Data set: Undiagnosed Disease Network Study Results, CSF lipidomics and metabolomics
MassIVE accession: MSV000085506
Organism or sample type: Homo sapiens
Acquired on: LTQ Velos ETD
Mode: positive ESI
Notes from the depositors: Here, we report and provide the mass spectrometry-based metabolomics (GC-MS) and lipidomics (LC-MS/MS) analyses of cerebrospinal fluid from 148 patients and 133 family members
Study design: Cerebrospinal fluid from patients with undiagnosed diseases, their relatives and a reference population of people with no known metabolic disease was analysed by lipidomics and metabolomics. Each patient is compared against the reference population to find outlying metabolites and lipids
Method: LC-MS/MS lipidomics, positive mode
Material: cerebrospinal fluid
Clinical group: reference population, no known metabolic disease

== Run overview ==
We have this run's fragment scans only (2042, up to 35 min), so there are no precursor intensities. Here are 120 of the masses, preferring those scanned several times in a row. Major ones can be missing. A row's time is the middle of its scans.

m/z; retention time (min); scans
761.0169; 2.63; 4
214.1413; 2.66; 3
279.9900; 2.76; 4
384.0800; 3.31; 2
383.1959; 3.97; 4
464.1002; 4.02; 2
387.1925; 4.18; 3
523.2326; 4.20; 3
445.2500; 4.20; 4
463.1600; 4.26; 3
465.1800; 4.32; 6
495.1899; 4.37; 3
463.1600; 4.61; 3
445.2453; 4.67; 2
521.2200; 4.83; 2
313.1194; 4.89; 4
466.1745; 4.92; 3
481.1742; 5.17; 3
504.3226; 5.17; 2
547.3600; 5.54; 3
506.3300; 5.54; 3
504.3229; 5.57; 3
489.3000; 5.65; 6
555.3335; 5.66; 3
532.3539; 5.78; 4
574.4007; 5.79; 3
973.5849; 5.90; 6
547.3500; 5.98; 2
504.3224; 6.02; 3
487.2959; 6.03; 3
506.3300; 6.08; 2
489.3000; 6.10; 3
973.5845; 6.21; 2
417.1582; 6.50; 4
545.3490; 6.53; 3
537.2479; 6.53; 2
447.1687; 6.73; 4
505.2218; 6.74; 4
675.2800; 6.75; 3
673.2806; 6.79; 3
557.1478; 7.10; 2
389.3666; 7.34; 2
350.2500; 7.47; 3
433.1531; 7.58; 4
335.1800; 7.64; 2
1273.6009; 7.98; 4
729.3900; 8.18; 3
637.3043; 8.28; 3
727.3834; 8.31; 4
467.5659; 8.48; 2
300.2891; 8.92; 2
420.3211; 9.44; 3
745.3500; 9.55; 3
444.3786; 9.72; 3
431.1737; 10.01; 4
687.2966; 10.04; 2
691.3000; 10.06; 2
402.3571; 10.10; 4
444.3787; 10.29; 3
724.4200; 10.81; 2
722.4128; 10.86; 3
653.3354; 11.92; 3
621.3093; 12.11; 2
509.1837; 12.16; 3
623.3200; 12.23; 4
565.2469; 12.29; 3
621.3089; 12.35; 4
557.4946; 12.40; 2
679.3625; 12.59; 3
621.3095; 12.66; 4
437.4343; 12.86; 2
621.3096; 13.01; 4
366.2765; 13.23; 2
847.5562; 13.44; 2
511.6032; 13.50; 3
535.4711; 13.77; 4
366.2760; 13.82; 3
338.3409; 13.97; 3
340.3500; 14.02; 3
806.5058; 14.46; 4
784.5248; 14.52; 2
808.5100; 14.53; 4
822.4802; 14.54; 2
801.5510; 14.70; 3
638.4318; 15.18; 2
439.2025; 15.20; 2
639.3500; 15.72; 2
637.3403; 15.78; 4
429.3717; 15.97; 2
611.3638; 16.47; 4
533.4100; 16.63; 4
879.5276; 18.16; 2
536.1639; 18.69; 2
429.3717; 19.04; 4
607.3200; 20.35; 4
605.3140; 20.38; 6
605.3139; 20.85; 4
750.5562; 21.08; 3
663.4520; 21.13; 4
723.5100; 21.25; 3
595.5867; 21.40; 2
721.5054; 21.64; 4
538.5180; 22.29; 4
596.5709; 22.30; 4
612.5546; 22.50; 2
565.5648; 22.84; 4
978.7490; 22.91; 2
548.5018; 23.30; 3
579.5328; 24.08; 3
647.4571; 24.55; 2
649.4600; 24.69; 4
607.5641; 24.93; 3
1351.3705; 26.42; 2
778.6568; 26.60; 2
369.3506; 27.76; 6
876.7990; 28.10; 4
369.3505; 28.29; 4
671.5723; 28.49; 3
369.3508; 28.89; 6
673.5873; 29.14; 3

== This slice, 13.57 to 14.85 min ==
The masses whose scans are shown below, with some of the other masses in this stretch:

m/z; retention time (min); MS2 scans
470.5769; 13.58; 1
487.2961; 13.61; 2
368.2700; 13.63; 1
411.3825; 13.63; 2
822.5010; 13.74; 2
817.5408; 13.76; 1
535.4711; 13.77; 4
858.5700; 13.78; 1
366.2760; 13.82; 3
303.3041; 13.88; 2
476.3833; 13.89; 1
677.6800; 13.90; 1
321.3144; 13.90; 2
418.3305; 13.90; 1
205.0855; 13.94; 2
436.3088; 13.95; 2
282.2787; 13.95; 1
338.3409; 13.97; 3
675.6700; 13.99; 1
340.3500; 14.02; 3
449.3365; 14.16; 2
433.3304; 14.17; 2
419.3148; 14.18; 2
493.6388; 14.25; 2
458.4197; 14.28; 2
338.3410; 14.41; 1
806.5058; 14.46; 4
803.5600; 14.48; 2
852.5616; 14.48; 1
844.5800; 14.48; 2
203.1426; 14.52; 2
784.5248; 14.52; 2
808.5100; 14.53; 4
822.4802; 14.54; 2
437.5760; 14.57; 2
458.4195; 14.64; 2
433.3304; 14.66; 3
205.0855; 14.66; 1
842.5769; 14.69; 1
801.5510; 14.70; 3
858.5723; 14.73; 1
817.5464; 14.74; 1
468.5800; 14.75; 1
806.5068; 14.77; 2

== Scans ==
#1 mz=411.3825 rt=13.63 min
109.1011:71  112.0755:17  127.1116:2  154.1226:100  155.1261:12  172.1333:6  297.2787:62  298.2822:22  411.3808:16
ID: C26H51O3+; most likely C26H50O3 as [M+H]+. No structure assigned.

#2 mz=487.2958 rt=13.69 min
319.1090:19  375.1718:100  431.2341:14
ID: Tentatively CC(C)(C)c1cc2c(c(C(C)(C)C)c1)OP(=O)(O)Oc1c(cc(C(C)(C)C)cc1C(C)(C)C)C2 (C29H43O4P, [M+H]+). Class: Organic phosphoric acids and derivatives.
Fragment ions:
319.1090: C17H20O4P+
375.1718: C21H28O4P+
431.2341: C25H36O4P+ loss of C4H8
Structure candidates for C29H43O4P [M+H]+, most likely first:
CC(C)(C)c1cc2c(c(C(C)(C)C)c1)OP(=O)(O)Oc1c(cc(C(C)(C)C)cc1C(C)(C)C)C2 54%
CC(C)(C)c1ccc2c(C(C)(C)C)c1Cc1c(C(C)(C)C)ccc(c1C(C)(C)C)OP(=O)(O)O2 4%
COP1(=O)Oc2c(cc(C(C)(C)C)cc2C(C)(C)C)-c2cc(C(C)(C)C)cc(C(C)(C)C)c2O1 4%
CC(C)(C)c1cc2c(c(C(C)(C)C)c1)Cc1c(cc(C(C)(C)C)cc1C(C)(C)C)OP(=O)(O)O2 4%
other 34%

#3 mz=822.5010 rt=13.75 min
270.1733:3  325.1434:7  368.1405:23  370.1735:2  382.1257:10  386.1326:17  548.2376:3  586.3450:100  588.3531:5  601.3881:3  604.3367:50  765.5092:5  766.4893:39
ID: C48H69N3NaO7+; most likely C48H69N3O7 as [M+Na]+. No structure assigned. A better scan would help confirm this.
Fragment ions:
325.1434: C20H21O4+
382.1257: C19H21NNaO6+
586.3450: C30H49N3NaO7+
Structure candidates for C48H69N3O7 [M+Na]+, most likely first:
CC(C)(C)c1cc(Cn2c(=O)n(Cc3cc(C(C)(C)C)c(O)c(C(C)(C)C)c3)c(=O)n(Cc3cc(C(C)(C)C)c(O)c(C(C)(C)CO)c3)c2=O)cc(C(C)(C)C)c1O (in silico) 5%
CC(C)(C)c1cc(Cn2c(=O)n(Cc3cc(C(C)(C)C)c(O)c(C(C)(C)C)c3)c(=O)n(C(O)c3cc(C(C)(C)C)c(O)c(C(C)(C)C)c3)c2=O)cc(C(C)(C)C)c1O (in silico) 3%
CC(C)(C)c1cc(Cn2c(=O)n(Cc3cc(C(C)(C)C)c(O)c(C(C)(C)C)c3)c(=O)n(Cc3cc(C(C)(C)C)c(O)c(C(C)(C)C)c3O)c2=O)cc(C(C)(C)C)c1O (in silico) 3%
other 89%

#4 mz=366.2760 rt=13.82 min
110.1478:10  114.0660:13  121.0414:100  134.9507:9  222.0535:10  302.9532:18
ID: Best ion formula, uncertain: C18H41NO4P+.

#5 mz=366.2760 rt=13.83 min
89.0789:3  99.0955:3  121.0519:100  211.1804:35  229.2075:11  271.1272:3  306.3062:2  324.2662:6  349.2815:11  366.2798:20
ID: No formula scored well. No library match.

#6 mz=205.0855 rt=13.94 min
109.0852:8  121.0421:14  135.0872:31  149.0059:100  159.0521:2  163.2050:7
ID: Best ion formula, uncertain: C12H13O3+. A better scan would help confirm this. Much of the strong signal is not assigned to this ion.

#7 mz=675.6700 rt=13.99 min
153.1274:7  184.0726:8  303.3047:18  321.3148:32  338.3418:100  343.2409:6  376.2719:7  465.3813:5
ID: Ion formula C44H87N2O2+; adduct and structure open.
Fragment ions:
153.1274: C10H17O+
303.3047: C22H39+
321.3148: C22H41O+
338.3418: C22H44NO+

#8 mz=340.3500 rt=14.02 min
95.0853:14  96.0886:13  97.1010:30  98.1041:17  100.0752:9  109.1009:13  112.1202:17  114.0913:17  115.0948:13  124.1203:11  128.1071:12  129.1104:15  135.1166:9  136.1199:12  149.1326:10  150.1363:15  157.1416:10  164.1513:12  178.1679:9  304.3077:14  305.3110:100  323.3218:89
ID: By mass alone: 135.1166 C10H15+, 128.1071 C7H14NO+, 114.0913 C6H12NO+, 109.1009 C8H13+, 97.1010 C7H13+, 95.0853 C7H11+. No formula scored well. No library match.

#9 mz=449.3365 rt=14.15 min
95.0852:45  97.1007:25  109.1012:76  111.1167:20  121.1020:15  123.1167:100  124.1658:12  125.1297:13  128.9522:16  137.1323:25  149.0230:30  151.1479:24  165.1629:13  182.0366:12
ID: Best ion formula, uncertain: C26H45N2O4+. A better scan would help confirm this.
Fragment ions:
95.0852: C7H11+
97.1007: C7H13+
109.1012: C8H13+
111.1167: C8H15+
121.1020: C9H13+
123.1167: C9H15+
137.1323: C10H17+
149.0230: C8H5O3+
151.1479: C11H19+
165.1629: C12H21+

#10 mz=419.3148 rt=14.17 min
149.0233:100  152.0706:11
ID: C26H43O4+; most likely C26H42O4 as [M+H]+. No structure assigned. Class: Benzene and substituted derivatives.
Fragment ions:
149.0233: C8H5O3+

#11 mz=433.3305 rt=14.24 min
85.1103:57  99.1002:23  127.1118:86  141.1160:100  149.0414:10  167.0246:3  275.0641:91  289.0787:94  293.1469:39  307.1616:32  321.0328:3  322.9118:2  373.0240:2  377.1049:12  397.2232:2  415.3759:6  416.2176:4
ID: Best ion formula, uncertain: C27H45O4+. A better scan would help confirm this. Much of the strong signal is not assigned to this ion.

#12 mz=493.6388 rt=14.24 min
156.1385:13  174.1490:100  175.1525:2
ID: By mass alone: 174.1490 C9H20NO2+, 156.1385 C9H18NO+. No formula scored well. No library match.

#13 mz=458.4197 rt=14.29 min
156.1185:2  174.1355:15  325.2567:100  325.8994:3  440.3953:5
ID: Best ion formula, uncertain: C27H56NO4+. A better scan would help confirm this. Much of the strong signal is not assigned to this ion.

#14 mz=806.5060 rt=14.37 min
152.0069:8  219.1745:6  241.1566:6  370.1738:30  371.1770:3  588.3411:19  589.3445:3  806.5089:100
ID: [M+Na]+ of C48H69N3O6; a weak lead is CC(C)Cc1cc(Cn2c(=O)n(Cc3cc(CC(C)C)c(O)c(C(C)(C)C)c3)c(=O)n(Cc3cc(CC(C)C)c(O)c(C(C)(C)C)c3)c2=O)cc(C(C)(C)C)c1O or something close to it. Class: Benzene and substituted derivatives.
Fragment ions:
152.0069: C3H3N3NaO3+
219.1745: C15H23O+
241.1566: C15H22NaO+
370.1738: C18H25N3NaO4+
806.5089: C48H69N3NaO6+ precursor

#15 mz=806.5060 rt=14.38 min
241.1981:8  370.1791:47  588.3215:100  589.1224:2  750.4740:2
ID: C48H69N3NaO6+; most likely C48H69N3O6 as [M+Na]+. No structure assigned. Class: Benzene and substituted derivatives. A better scan would help confirm this.
Fragment ions:
588.3215: C36H43N3NaO3+

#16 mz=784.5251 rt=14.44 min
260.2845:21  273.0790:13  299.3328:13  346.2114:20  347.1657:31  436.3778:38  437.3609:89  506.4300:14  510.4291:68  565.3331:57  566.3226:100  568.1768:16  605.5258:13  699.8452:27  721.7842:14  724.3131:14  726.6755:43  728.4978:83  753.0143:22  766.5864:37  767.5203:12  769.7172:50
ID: Appears at about the same time as scan 14, and the two masses fit one molecule, C48H69N3O6, as [M+Na]+ there and [M+H]+ here. The ion is then C48H70N3O6+.
Fragment ions:
273.0790: C18H11NO2+•
346.2114: C19H28N3O3+
347.1657: C26H21N+•
436.3778: C27H50NO3+
437.3609: C27H49O4+
506.4300: C30H56N3O3+
510.4291: C34H56NO2+
565.3331: C38H45O4+
566.3226: C32H44N3O6+
728.4978: C45H66N3O5+ loss of C3H4O
767.5203: C48H69N3O5+•

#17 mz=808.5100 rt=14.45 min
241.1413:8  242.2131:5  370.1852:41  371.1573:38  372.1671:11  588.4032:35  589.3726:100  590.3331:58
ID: Best ion formula, uncertain: C48H69N3NaO6+. The selected precursor is its M+2 isotope peak.

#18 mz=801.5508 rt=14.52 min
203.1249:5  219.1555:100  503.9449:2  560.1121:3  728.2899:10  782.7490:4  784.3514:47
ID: Best ion formula, uncertain: C48H73N4O6+. A better scan would help confirm this. Much of the strong signal is not assigned to this ion.

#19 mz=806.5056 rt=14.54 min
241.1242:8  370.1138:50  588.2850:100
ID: C48H69N3NaO6+; most likely C48H69N3O6 as [M+Na]+. No structure assigned. Class: Benzene and substituted derivatives. A better scan would help confirm this.

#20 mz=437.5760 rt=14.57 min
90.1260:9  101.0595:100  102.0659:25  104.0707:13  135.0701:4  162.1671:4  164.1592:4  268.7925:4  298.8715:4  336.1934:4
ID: By mass alone: 104.0707 C4H10NO2+, 102.0659 C3H8N3O+, 101.0595 C5H9O2+. No formula scored well. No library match.

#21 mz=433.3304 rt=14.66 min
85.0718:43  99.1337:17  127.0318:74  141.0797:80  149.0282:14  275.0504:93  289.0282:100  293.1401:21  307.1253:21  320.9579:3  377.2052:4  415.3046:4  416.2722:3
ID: Best ion formula, uncertain: C27H45O4+. A better scan would help confirm this. Much of the strong signal is not assigned to this ion.

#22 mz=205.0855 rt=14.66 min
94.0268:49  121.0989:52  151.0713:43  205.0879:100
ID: Ion formula C12H13O3+; adduct and structure open. A better scan would help confirm this.

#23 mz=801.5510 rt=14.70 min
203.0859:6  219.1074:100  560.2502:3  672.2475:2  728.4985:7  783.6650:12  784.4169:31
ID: Best ion formula, uncertain: C48H73N4O6+. This ion alone may not settle the call.

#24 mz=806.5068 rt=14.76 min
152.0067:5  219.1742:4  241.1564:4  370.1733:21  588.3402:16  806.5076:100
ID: [M+Na]+ of C48H69N3O6; a weak lead is CC(C)Cc1cc(Cn2c(=O)n(Cc3cc(CC(C)C)c(O)c(C(C)(C)C)c3)c(=O)n(Cc3cc(CC(C)C)c(O)c(C(C)(C)C)c3)c2=O)cc(C(C)(C)C)c1O or something close to it.
Fragment ions:
152.0067: C3H3N3NaO3+
219.1742: C15H23O+
241.1564: C15H22NaO+
370.1733: C18H25N3NaO4+
806.5076: C48H69N3NaO6+ precursor

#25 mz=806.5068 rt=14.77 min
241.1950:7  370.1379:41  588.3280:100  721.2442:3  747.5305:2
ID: C48H69N3NaO6+; most likely C48H69N3O6 as [M+Na]+. No structure assigned. A better scan would help confirm this.
Fragment ions:
241.1950: C18H25+
588.3280: C34H47NNaO6+

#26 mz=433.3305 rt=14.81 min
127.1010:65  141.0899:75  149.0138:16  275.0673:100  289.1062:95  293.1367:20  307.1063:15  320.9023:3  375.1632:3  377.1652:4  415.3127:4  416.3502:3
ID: Best ion formula, uncertain: C27H45O4+. A better scan would help confirm this. Much of the strong signal is not assigned to this ion.

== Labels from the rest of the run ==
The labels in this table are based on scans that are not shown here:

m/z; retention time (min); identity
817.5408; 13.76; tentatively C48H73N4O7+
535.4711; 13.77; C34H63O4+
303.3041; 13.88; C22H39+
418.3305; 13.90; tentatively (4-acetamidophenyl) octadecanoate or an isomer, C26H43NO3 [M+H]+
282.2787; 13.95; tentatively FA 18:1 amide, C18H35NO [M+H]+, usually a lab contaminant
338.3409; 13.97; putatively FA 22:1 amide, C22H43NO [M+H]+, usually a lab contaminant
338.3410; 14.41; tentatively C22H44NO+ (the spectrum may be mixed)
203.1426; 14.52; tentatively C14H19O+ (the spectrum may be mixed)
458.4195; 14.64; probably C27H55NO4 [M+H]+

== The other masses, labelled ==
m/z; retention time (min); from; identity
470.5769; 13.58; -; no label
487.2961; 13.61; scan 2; tentatively CC(C)(C)c1cc2c(c(C(C)(C)C)c1)OP(=O)(O)Oc1c(cc(C(C)(C)C)cc1C(C)(C)C)C2, C29H43O4P [M+H]+, usually a lab contaminant
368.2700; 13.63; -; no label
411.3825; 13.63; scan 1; probably C26H50O3 [M+H]+
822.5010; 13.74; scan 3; probably C48H69N3O7 [M+Na]+
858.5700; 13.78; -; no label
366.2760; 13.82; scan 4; tentatively C18H41NO4P+
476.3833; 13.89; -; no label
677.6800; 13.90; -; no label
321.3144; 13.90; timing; probably [M+H-NH3]+ of the molecule that gives 338.3409 (putatively FA 22:1 amide), usually a lab contaminant
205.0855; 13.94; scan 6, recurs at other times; tentatively C12H13O3+ (the spectrum may be mixed) (perhaps background, or a peak's tail)
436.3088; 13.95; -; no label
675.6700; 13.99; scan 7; C44H87N2O2+
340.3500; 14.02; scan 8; no label
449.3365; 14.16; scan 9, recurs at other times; tentatively C26H45N2O4+ (perhaps background, or a peak's tail)
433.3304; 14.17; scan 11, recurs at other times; tentatively C27H45O4+ (the spectrum may be mixed) (perhaps background, or a peak's tail)
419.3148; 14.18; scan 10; probably C26H42O4 [M+H]+
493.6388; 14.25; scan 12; no label
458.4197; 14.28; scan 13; tentatively C27H56NO4+ (the spectrum may be mixed)
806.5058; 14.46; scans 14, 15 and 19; tentatively CC(C)Cc1cc(Cn2c(=O)n(Cc3cc(CC(C)C)c(O)c(C(C)(C)C)c3)c(=O)n(Cc3cc(CC(C)C)c(O)c(C(C)(C)C)c3)c2=O)cc(C(C)(C)C)c1O or an isomer, C48H69N3O6 [M+Na]+, usually a lab contaminant
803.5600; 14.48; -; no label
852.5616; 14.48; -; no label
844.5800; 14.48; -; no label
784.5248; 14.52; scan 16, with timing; probably [M+H]+ of the molecule that gives 806.5058 (C48H69N3O6), usually a lab contaminant
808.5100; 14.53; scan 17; perhaps an isotope peak of C48H69N3NaO6+
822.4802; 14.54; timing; probably [M+K]+ of the molecule that gives 806.5058 (C48H69N3O6), usually a lab contaminant
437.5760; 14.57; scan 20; no label
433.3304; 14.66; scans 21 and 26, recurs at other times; tentatively C27H45O4+ (the spectrum may be mixed) (perhaps background, or a peak's tail)
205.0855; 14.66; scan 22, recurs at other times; probably C12H13O3+ (perhaps background, or a peak's tail)
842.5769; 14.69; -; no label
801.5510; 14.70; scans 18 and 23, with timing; probably [M+NH4]+ of the molecule that gives 806.5068 (C48H69N3O6), usually a lab contaminant
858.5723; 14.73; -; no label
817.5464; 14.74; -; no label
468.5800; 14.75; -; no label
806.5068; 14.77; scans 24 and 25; tentatively CC(C)Cc1cc(Cn2c(=O)n(Cc3cc(CC(C)C)c(O)c(C(C)(C)C)c3)c(=O)n(Cc3cc(CC(C)C)c(O)c(C(C)(C)C)c3)c2=O)cc(C(C)(C)C)c1O or an isomer, C48H69N3O6 [M+Na]+, usually a lab contaminant

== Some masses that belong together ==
- At 13.97 min, 2 masses probably come from one molecule, putatively FA 22:1 amide (C22H43NO), usually a lab contaminant: 338.3409 [M+H]+ and 321.3144 [M+H-NH3]+.
- At 14.46 min, 3 masses probably come from one molecule, tentatively CC(C)Cc1cc(Cn2c(=O)n(Cc3cc(CC(C)C)c(O)c(C(C)(C)C)c3)c(=O)n(Cc3cc(CC(C)C)c(O)c(C(C)(C)C)c3)c2=O)cc(C(C)(C)C)c1O or an isomer (C48H69N3O6), usually a lab contaminant: 806.5058 [M+Na]+, 784.5248 [M+H]+ and 822.4802 [M+K]+.
- At 14.77 min, 2 masses probably come from one molecule, tentatively CC(C)Cc1cc(Cn2c(=O)n(Cc3cc(CC(C)C)c(O)c(C(C)(C)C)c3)c(=O)n(Cc3cc(CC(C)C)c(O)c(C(C)(C)C)c3)c2=O)cc(C(C)(C)C)c1O or an isomer (C48H69N3O6), usually a lab contaminant: 806.5068 [M+Na]+ and 801.5510 [M+NH4]+.